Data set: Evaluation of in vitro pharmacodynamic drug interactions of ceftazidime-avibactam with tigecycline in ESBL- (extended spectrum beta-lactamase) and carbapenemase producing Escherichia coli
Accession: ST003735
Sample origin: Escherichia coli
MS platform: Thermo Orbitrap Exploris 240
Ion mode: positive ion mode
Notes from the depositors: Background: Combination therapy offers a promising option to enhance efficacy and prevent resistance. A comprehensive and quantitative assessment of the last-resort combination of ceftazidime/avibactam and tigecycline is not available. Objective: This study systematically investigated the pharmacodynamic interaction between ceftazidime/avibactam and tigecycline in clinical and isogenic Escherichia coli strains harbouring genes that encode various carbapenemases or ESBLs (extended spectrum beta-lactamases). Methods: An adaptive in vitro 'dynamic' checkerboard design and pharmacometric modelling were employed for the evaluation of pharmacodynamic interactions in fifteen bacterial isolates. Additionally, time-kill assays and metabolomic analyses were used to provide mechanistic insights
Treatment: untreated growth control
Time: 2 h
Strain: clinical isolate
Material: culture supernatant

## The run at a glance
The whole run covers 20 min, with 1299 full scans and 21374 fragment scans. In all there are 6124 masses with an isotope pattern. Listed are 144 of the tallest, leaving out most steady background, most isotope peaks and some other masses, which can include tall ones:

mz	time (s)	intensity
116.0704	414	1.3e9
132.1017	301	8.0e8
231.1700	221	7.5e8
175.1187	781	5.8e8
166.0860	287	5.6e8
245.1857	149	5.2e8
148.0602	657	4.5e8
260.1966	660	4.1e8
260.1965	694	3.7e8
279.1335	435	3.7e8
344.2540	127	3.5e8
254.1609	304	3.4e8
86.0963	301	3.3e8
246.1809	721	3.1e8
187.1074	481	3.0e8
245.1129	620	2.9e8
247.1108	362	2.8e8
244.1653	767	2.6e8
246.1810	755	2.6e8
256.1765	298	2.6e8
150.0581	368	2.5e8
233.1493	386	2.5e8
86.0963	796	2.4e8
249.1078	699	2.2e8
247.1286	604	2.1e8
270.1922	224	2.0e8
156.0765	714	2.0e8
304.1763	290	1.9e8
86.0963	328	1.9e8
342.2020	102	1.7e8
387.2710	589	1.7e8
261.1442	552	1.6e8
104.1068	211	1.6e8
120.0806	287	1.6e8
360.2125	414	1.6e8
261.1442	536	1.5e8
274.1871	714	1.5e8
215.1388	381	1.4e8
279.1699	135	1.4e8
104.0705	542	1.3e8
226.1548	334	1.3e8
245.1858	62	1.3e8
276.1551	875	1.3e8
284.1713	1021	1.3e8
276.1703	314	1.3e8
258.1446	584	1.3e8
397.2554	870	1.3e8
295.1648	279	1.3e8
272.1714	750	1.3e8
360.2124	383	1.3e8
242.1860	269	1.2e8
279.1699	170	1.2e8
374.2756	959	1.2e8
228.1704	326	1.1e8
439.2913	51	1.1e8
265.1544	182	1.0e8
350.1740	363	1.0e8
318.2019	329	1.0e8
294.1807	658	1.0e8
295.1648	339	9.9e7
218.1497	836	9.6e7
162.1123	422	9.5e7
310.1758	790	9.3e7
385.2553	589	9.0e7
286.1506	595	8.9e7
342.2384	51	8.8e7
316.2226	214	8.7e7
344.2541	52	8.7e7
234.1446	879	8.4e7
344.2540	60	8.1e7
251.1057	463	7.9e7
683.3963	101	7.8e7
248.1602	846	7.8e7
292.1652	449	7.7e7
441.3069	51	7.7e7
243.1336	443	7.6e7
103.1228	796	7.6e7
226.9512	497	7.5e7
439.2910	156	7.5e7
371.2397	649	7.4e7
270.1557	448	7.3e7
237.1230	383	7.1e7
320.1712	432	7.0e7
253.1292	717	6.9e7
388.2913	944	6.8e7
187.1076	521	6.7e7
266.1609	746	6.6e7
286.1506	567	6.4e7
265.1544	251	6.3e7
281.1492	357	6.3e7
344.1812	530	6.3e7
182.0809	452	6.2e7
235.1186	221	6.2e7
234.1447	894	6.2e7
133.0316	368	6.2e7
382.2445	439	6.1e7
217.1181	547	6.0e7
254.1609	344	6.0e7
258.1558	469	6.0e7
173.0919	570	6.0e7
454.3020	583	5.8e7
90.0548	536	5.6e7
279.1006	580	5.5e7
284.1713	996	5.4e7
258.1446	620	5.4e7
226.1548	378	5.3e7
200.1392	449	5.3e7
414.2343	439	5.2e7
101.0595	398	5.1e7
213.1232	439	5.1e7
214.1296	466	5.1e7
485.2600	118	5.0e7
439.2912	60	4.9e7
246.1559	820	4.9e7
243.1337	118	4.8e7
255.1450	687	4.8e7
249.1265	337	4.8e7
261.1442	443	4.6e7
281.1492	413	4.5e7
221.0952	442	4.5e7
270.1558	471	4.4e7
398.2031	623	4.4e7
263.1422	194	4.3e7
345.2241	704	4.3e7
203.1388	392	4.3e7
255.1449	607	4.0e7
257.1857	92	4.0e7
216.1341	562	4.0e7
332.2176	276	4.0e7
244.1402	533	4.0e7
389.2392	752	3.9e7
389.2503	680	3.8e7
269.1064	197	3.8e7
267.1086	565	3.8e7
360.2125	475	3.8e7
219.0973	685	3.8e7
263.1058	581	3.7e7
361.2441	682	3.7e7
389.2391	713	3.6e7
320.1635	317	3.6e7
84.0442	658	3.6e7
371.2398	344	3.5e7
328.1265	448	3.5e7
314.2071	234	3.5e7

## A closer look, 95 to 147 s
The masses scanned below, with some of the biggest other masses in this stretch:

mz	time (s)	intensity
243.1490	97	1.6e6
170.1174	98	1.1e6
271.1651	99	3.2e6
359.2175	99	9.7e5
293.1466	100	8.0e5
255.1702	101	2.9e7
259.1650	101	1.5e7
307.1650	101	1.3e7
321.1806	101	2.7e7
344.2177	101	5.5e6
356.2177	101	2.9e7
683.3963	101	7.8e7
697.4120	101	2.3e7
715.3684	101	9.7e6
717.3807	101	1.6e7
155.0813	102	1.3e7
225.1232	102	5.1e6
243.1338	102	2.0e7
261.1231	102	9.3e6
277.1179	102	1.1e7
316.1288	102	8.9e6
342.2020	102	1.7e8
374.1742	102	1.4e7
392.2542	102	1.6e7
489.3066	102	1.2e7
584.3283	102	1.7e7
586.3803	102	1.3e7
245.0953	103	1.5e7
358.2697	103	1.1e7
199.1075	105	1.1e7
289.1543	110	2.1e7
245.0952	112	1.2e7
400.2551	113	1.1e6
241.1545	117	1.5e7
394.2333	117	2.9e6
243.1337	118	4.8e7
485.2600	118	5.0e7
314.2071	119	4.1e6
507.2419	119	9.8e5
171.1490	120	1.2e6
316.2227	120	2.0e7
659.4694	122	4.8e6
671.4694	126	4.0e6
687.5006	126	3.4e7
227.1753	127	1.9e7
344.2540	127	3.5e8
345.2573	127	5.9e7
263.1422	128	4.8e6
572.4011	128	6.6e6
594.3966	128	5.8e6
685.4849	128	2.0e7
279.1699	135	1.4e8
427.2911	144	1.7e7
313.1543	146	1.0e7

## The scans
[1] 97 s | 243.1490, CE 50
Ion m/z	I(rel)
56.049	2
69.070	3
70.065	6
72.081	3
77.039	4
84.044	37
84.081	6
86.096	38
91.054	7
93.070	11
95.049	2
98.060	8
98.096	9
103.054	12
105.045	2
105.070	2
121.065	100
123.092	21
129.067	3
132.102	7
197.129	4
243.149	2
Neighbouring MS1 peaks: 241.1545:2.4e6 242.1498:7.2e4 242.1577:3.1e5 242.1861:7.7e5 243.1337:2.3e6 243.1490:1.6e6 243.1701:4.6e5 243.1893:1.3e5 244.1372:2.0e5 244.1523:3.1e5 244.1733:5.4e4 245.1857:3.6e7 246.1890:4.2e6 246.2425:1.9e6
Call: The ion is C15H19N2O+. Estimated probability 0.99.
Peak assignments:
m/z 243.149 C15H19N2O+ precursor
m/z 123.092 C7H11N2+
m/z 121.065 C8H9O+
m/z 103.054 C8H7+
m/z 98.096 C6H12N+
m/z 98.060 C5H8NO+
m/z 93.070 C7H9+
m/z 91.054 C7H7+
m/z 86.096 C5H12N+
m/z 84.081 C5H10N+
m/z 84.044 C4H6NO+
m/z 77.039 C6H5+
m/z 70.065 C4H8N+

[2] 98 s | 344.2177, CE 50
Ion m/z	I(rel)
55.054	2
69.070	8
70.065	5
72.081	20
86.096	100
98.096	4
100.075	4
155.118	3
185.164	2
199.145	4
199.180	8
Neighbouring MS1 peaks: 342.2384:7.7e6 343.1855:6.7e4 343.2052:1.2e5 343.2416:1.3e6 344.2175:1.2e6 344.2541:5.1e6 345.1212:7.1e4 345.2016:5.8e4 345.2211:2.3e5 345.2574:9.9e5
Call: Ion C16H30N3O5+, likely [M+H]+ of C16H29N3O5; structure open. Estimated probability 0.96.
Peak assignments:
m/z 199.180 C11H23N2O+
m/z 86.096 C5H12N+
m/z 72.081 C4H10N+
m/z 70.065 C4H8N+
m/z 69.070 C5H9+

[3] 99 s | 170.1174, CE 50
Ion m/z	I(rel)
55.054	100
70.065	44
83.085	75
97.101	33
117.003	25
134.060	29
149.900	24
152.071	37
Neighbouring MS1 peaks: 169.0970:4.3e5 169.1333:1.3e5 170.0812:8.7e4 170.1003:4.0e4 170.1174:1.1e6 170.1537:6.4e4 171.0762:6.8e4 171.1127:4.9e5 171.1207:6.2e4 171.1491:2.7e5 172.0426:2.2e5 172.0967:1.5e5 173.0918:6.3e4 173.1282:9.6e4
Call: The ion is C9H16NO2+. Estimated probability 0.99.
Peak assignments:
m/z 97.101 C7H13+
m/z 83.085 C6H11+
m/z 70.065 C4H8N+
m/z 55.054 C4H7+

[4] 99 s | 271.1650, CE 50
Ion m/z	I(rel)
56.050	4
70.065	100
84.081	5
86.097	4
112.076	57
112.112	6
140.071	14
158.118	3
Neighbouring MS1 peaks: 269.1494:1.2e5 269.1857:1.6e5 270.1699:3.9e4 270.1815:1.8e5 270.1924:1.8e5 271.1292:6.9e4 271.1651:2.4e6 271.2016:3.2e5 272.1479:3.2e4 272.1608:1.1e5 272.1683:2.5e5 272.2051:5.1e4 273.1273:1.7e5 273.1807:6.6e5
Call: Ion C13H23N2O4+, likely [M+H]+ of C13H22N2O4; structure open. Estimated probability 0.99. Class: Carboxylic acids and derivatives.
Peak assignments:
m/z 140.071 C7H10NO2+
m/z 112.112 C7H14N+
m/z 112.076 C6H10NO+
m/z 84.081 C5H10N+
m/z 70.065 C4H8N+
m/z 56.050 C3H6N+

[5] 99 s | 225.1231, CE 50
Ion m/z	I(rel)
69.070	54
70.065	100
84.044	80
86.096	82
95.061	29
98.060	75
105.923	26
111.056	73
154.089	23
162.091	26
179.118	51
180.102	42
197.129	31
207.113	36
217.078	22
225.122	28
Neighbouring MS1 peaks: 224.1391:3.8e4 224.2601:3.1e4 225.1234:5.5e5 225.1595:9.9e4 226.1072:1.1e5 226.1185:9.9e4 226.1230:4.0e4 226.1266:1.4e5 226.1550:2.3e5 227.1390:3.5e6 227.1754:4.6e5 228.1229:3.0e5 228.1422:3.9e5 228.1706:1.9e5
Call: The ion is C11H17N2O3+. Estimated probability 0.99.
Peak assignments:
m/z 225.122 C11H17N2O3+ precursor
m/z 207.113 C11H15N2O2+
m/z 197.129 C10H17N2O2+
m/z 180.102 C10H14NO2+
m/z 179.118 C10H15N2O+
m/z 162.091 C10H12NO+
m/z 111.056 C5H7N2O+
m/z 98.060 C5H8NO+
m/z 95.061 C5H7N2+
m/z 86.096 C5H12N+
m/z 84.044 C4H6NO+
m/z 70.065 C4H8N+
m/z 69.070 C5H9+

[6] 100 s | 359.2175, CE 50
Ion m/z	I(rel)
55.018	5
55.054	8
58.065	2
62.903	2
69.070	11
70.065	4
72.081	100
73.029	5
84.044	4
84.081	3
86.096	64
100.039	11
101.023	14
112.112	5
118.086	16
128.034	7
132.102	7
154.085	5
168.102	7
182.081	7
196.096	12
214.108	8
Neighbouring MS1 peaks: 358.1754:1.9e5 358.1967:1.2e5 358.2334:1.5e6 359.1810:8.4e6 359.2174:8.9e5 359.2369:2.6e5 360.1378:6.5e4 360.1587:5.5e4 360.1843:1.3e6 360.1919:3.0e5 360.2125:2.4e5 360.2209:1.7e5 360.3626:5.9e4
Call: Ion C17H31N2O6+, likely [M+H]+ of C17H30N2O6; structure open. Estimated probability 0.98. Class: Carboxylic acids and derivatives.
Peak assignments:
m/z 214.108 C10H16NO4+
m/z 196.096 C10H14NO3+
m/z 182.081 C9H12NO3+
m/z 168.102 C9H14NO2+
m/z 154.085 C8H12NO2+
m/z 132.102 C6H14NO2+
m/z 128.034 C5H6NO3+
m/z 118.086 C5H12NO2+
m/z 112.112 C7H14N+
m/z 101.023 C4H5O3+
m/z 100.039 C4H6NO2+
m/z 86.096 C5H12N+
m/z 73.029 C3H5O2+
m/z 72.081 C4H10N+
m/z 69.070 C5H9+
m/z 55.054 C4H7+
m/z 55.018 C3H3O+

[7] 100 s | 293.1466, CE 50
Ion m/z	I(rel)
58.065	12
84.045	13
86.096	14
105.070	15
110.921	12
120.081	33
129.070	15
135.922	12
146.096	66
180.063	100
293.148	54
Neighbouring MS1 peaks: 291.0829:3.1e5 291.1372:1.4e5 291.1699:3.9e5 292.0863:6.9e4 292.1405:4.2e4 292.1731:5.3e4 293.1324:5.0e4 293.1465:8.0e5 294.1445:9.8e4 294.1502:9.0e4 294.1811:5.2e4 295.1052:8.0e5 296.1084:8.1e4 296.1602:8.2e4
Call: Ion C13H22N2NaO4+, likely [M+Na]+ of C13H22N2O4; structure open. Estimated probability 0.92. Class: Carboxylic acids and derivatives. Another ion of the same compound would help confirm this.
Peak assignments:
m/z 293.148 C13H22N2NaO4+ precursor
m/z 180.063 C7H11NNaO3+
m/z 146.096 C10H12N+
m/z 129.070 C10H9+
m/z 120.081 C8H10N+
m/z 105.070 C8H9+
m/z 86.096 C5H12N+
m/z 84.045 C4H6NO+
m/z 58.065 C3H8N+

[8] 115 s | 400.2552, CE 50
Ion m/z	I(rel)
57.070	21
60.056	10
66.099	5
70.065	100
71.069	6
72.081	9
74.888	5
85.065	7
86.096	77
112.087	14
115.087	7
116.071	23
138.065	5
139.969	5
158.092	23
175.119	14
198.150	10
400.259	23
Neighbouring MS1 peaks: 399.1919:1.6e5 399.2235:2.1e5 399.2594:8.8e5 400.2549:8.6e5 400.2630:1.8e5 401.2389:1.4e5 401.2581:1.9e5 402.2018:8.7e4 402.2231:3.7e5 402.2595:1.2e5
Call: Ion C18H34N5O5+, likely [M+H]+ of C18H33N5O5; structure open. Estimated probability 0.95. Class: Carboxylic acids and derivatives.
Peak assignments:
m/z 400.259 C18H34N5O5+ precursor
m/z 175.119 C6H15N4O2+
m/z 158.092 C6H12N3O2+
m/z 116.071 C5H10NO2+
m/z 115.087 C5H11N2O+
m/z 112.087 C5H10N3+
m/z 86.096 C5H12N+
m/z 85.065 C5H9O+
m/z 72.081 C4H10N+
m/z 70.065 C4H8N+
m/z 57.070 C4H9+

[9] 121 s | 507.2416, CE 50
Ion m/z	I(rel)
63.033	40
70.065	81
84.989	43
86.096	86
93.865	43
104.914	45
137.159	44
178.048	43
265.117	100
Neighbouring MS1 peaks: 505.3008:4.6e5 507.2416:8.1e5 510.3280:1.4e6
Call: The ion is C22H36N4NaO8+. Another ion of the same compound would help confirm this. Estimated probability 0.96.
Peak assignments:
m/z 265.117 C11H18N2NaO4+
m/z 178.048 C7H9NNaO3+
m/z 86.096 C5H12N+
m/z 84.989 CH2NaO3+
m/z 70.065 C4H8N+

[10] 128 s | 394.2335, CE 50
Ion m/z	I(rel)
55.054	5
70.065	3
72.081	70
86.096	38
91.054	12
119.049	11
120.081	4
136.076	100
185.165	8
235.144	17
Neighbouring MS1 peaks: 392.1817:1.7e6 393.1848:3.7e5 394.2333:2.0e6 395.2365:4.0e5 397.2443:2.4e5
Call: Tentatively Tyr-Val-Leu, CC(C)CC(NC(=O)C(NC(=O)C(N)Cc1ccc(O)cc1)C(C)C)C(=O)O or a related isomer (C20H31N3O5, [M+H]+). Estimated probability 0.52.
Chance of each structure for C20H31N3O5 [M+H]+:
Tyr-Val-Leu, CC(C)CC(NC(=O)C(NC(=O)C(N)Cc1ccc(O)cc1)C(C)C)C(=O)O 25%
Tyr-Val-Ile, CCC(C)C(NC(=O)C(NC(=O)C(N)Cc1ccc(O)cc1)C(C)C)C(=O)O 7%
not listed 68%
Peak assignments:
m/z 235.144 C13H19N2O2+
m/z 185.165 C10H21N2O+
m/z 136.076 C8H10NO+
m/z 119.049 C8H7O+
m/z 91.054 C7H7+
m/z 86.096 C5H12N+
m/z 72.081 C4H10N+
m/z 55.054 C4H7+

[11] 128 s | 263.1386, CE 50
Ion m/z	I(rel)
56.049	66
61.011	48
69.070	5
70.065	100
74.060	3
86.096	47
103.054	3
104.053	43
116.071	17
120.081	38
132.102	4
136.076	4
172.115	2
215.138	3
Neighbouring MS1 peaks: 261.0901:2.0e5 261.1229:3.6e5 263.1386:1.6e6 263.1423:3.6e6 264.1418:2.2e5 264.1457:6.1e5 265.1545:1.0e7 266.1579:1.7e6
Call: Ion formula probably C14H19N2O3+. May be an in-source fragment. Estimated probability 0.82. The spectrum may be mixed.
Peak assignments:
m/z 136.076 C8H10NO+
m/z 132.102 C6H14NO2+
m/z 120.081 C8H10N+
m/z 116.071 C5H10NO2+
m/z 86.096 C5H12N+
m/z 70.065 C4H8N+
m/z 69.070 C5H9+
m/z 56.049 C3H6N+

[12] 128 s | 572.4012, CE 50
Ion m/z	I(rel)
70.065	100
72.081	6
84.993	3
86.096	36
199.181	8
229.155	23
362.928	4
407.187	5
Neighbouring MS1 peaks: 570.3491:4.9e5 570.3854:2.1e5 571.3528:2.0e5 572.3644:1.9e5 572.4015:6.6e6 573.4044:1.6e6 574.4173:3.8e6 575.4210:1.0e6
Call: Ion formula probably C28H54N5O7+. A better scan would help confirm this. Estimated probability 0.70.
Peak assignments:
m/z 229.155 C11H21N2O3+
m/z 199.181 C11H23N2O+
m/z 86.096 C5H12N+
m/z 72.081 C4H10N+
m/z 70.065 C4H8N+

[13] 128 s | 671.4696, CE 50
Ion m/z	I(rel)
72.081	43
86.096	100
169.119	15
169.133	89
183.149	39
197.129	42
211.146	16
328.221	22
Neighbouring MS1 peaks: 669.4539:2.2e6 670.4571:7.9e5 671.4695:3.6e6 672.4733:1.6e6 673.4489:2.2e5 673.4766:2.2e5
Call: Small ions: 169.133 C9H17N2O+, 86.096 C5H12N+, 72.081 C4H10N+. Possible markers: 86.096 (leucine or isoleucine immonium). No formula scored well. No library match.

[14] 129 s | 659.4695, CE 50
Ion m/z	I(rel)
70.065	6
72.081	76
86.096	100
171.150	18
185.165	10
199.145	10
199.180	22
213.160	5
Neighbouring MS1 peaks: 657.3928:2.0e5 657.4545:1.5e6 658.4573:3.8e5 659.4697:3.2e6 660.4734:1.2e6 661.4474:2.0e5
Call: Ion formula probably C32H63N6O8+. Estimated probability 0.84.
Chance of each structure for C16H31N3O4 [2M+H]+:
Val-Leu-Val, CC(C)CC(NC(=O)C(N)C(C)C)C(=O)NC(C(=O)O)C(C)C 18%
Val-Val-Ile, CCC(C)C(NC(=O)C(NC(=O)C(N)C(C)C)C(C)C)C(=O)O 8%
Val-Ile-Val, CCC(C)C(NC(=O)C(N)C(C)C)C(=O)NC(C(=O)O)C(C)C 5%
Val-Val-Leu, CC(C)CC(NC(=O)C(NC(=O)C(N)C(C)C)C(C)C)C(=O)O 4%
not listed 65%
Peak assignments:
m/z 213.160 C11H21N2O2+
m/z 199.180 C11H23N2O+
m/z 199.145 C10H19N2O2+
m/z 185.165 C10H21N2O+
m/z 171.150 C9H19N2O+
m/z 86.096 C5H12N+
m/z 72.081 C4H10N+
m/z 70.065 C4H8N+

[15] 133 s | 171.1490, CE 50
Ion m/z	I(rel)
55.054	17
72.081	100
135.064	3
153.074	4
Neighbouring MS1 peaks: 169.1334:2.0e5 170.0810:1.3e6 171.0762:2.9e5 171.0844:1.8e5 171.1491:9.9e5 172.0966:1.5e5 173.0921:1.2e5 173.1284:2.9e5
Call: Ion C9H19N2O+, likely [M+H]+ of C9H18N2O; structure open. Estimated probability 0.74. Class: Carboxylic acids and derivatives.
Chance of each structure for C9H18N2O [M+H]+:
CC(C)C(N)C(=O)N1CCCC1 27%
not listed 73%
Peak assignments:
m/z 72.081 C4H10N+
m/z 55.054 C4H7+

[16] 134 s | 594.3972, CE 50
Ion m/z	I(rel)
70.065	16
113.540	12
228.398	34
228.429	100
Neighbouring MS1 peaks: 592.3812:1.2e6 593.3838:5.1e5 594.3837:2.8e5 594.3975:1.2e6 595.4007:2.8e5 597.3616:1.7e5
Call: Ion formula probably C29H52N7O6+. A better scan would help confirm this. Some main peaks are unassigned, so the spectrum may be mixed.

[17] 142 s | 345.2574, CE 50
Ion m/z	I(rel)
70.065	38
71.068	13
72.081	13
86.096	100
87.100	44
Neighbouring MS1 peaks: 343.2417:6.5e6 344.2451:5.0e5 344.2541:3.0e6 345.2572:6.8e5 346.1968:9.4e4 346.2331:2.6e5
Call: Tentatively Leu-Ile-Val, CCC(C)C(NC(=O)C(N)CC(C)C)C(=O)NC(C(=O)O)C(C)C or a related isomer (C17H33N3O4, [M+H]+). The selected precursor is its M+1 isotope peak. Estimated probability 0.51.

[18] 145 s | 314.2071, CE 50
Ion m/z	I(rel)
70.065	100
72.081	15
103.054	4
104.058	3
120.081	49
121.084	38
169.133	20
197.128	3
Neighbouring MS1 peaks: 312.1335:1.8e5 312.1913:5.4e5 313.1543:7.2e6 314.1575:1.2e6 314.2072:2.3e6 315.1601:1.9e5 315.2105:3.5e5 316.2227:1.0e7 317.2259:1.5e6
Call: Tentatively Pro-Val-Val, CC(C)C(NC(=O)C(NC(=O)C1CCCN1)C(C)C)C(=O)O or a related isomer (C15H27N3O4, [M+H]+). Estimated probability 0.65.
Peak assignments:
m/z 169.133 C9H17N2O+
m/z 120.081 C8H10N+
m/z 72.081 C4H10N+
m/z 70.065 C4H8N+

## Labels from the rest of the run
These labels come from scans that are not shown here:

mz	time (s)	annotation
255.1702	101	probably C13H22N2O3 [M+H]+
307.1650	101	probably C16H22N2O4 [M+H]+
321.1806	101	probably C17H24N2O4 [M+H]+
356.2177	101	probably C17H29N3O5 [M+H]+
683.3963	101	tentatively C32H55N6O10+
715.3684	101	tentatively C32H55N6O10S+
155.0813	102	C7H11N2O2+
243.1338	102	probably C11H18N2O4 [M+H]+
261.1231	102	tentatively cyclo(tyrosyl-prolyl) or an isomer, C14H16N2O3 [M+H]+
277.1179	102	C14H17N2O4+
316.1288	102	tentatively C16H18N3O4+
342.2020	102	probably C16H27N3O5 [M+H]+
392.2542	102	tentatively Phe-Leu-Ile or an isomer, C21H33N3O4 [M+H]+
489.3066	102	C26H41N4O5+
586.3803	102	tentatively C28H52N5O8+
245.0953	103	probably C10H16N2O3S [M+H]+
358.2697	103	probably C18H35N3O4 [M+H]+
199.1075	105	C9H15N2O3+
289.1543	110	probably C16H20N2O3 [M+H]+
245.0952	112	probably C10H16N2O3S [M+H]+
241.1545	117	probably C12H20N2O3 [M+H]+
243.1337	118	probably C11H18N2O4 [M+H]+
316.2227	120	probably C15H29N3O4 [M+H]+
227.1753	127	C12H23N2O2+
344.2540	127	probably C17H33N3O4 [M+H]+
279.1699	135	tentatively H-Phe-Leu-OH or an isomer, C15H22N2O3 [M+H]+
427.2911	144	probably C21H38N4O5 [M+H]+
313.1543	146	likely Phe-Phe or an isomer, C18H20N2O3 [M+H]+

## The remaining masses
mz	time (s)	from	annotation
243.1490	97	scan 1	C15H19N2O+
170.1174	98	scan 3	C9H16NO2+
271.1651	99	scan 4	probably C13H22N2O4 [M+H]+
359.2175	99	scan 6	probably C17H30N2O6 [M+H]+
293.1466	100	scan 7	probably C13H22N2O4 [M+Na]+
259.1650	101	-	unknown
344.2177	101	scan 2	probably C16H29N3O5 [M+H]+
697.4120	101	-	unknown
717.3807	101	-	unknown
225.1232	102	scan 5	C11H17N2O3+
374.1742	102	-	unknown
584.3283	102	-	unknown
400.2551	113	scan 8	probably C18H33N5O5 [M+H]+
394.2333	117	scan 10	tentatively Tyr-Val-Leu or an isomer, C20H31N3O5 [M+H]+
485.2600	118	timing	probably [2M+H]+ of the molecule that gives 243.1337 (C11H18N2O4)
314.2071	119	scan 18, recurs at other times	tentatively Pro-Val-Val or an isomer, C15H27N3O4 [M+H]+ (perhaps background, or a peak's tail)
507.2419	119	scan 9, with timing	probably [2M+Na]+ of the molecule that gives 243.1337 (C11H18N2O4)
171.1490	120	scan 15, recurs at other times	probably C9H18N2O [M+H]+ (perhaps background, or a peak's tail)
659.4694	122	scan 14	tentatively C32H63N6O8+
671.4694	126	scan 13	unknown
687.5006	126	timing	probably [2M+H]+ of the molecule that gives 344.2540 (C17H33N3O4)
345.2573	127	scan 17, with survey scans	probably an isotope peak of 344.2540
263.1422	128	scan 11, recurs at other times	tentatively C14H19N2O3+ (the spectrum may be mixed) (perhaps background, or a peak's tail)
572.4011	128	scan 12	tentatively C28H54N5O7+
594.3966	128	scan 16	tentatively C29H52N7O6+ (the spectrum may be mixed)
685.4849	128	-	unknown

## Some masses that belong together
- At 118 s, 3 masses probably come from one molecule, C11H18N2O4: 243.1337 [M+H]+, 485.2600 [2M+H]+ and 507.2419 [2M+Na]+.
- At 127 s, 2 masses probably come from one molecule, C17H33N3O4: 344.2540 [M+H]+ and 687.5006 [2M+H]+.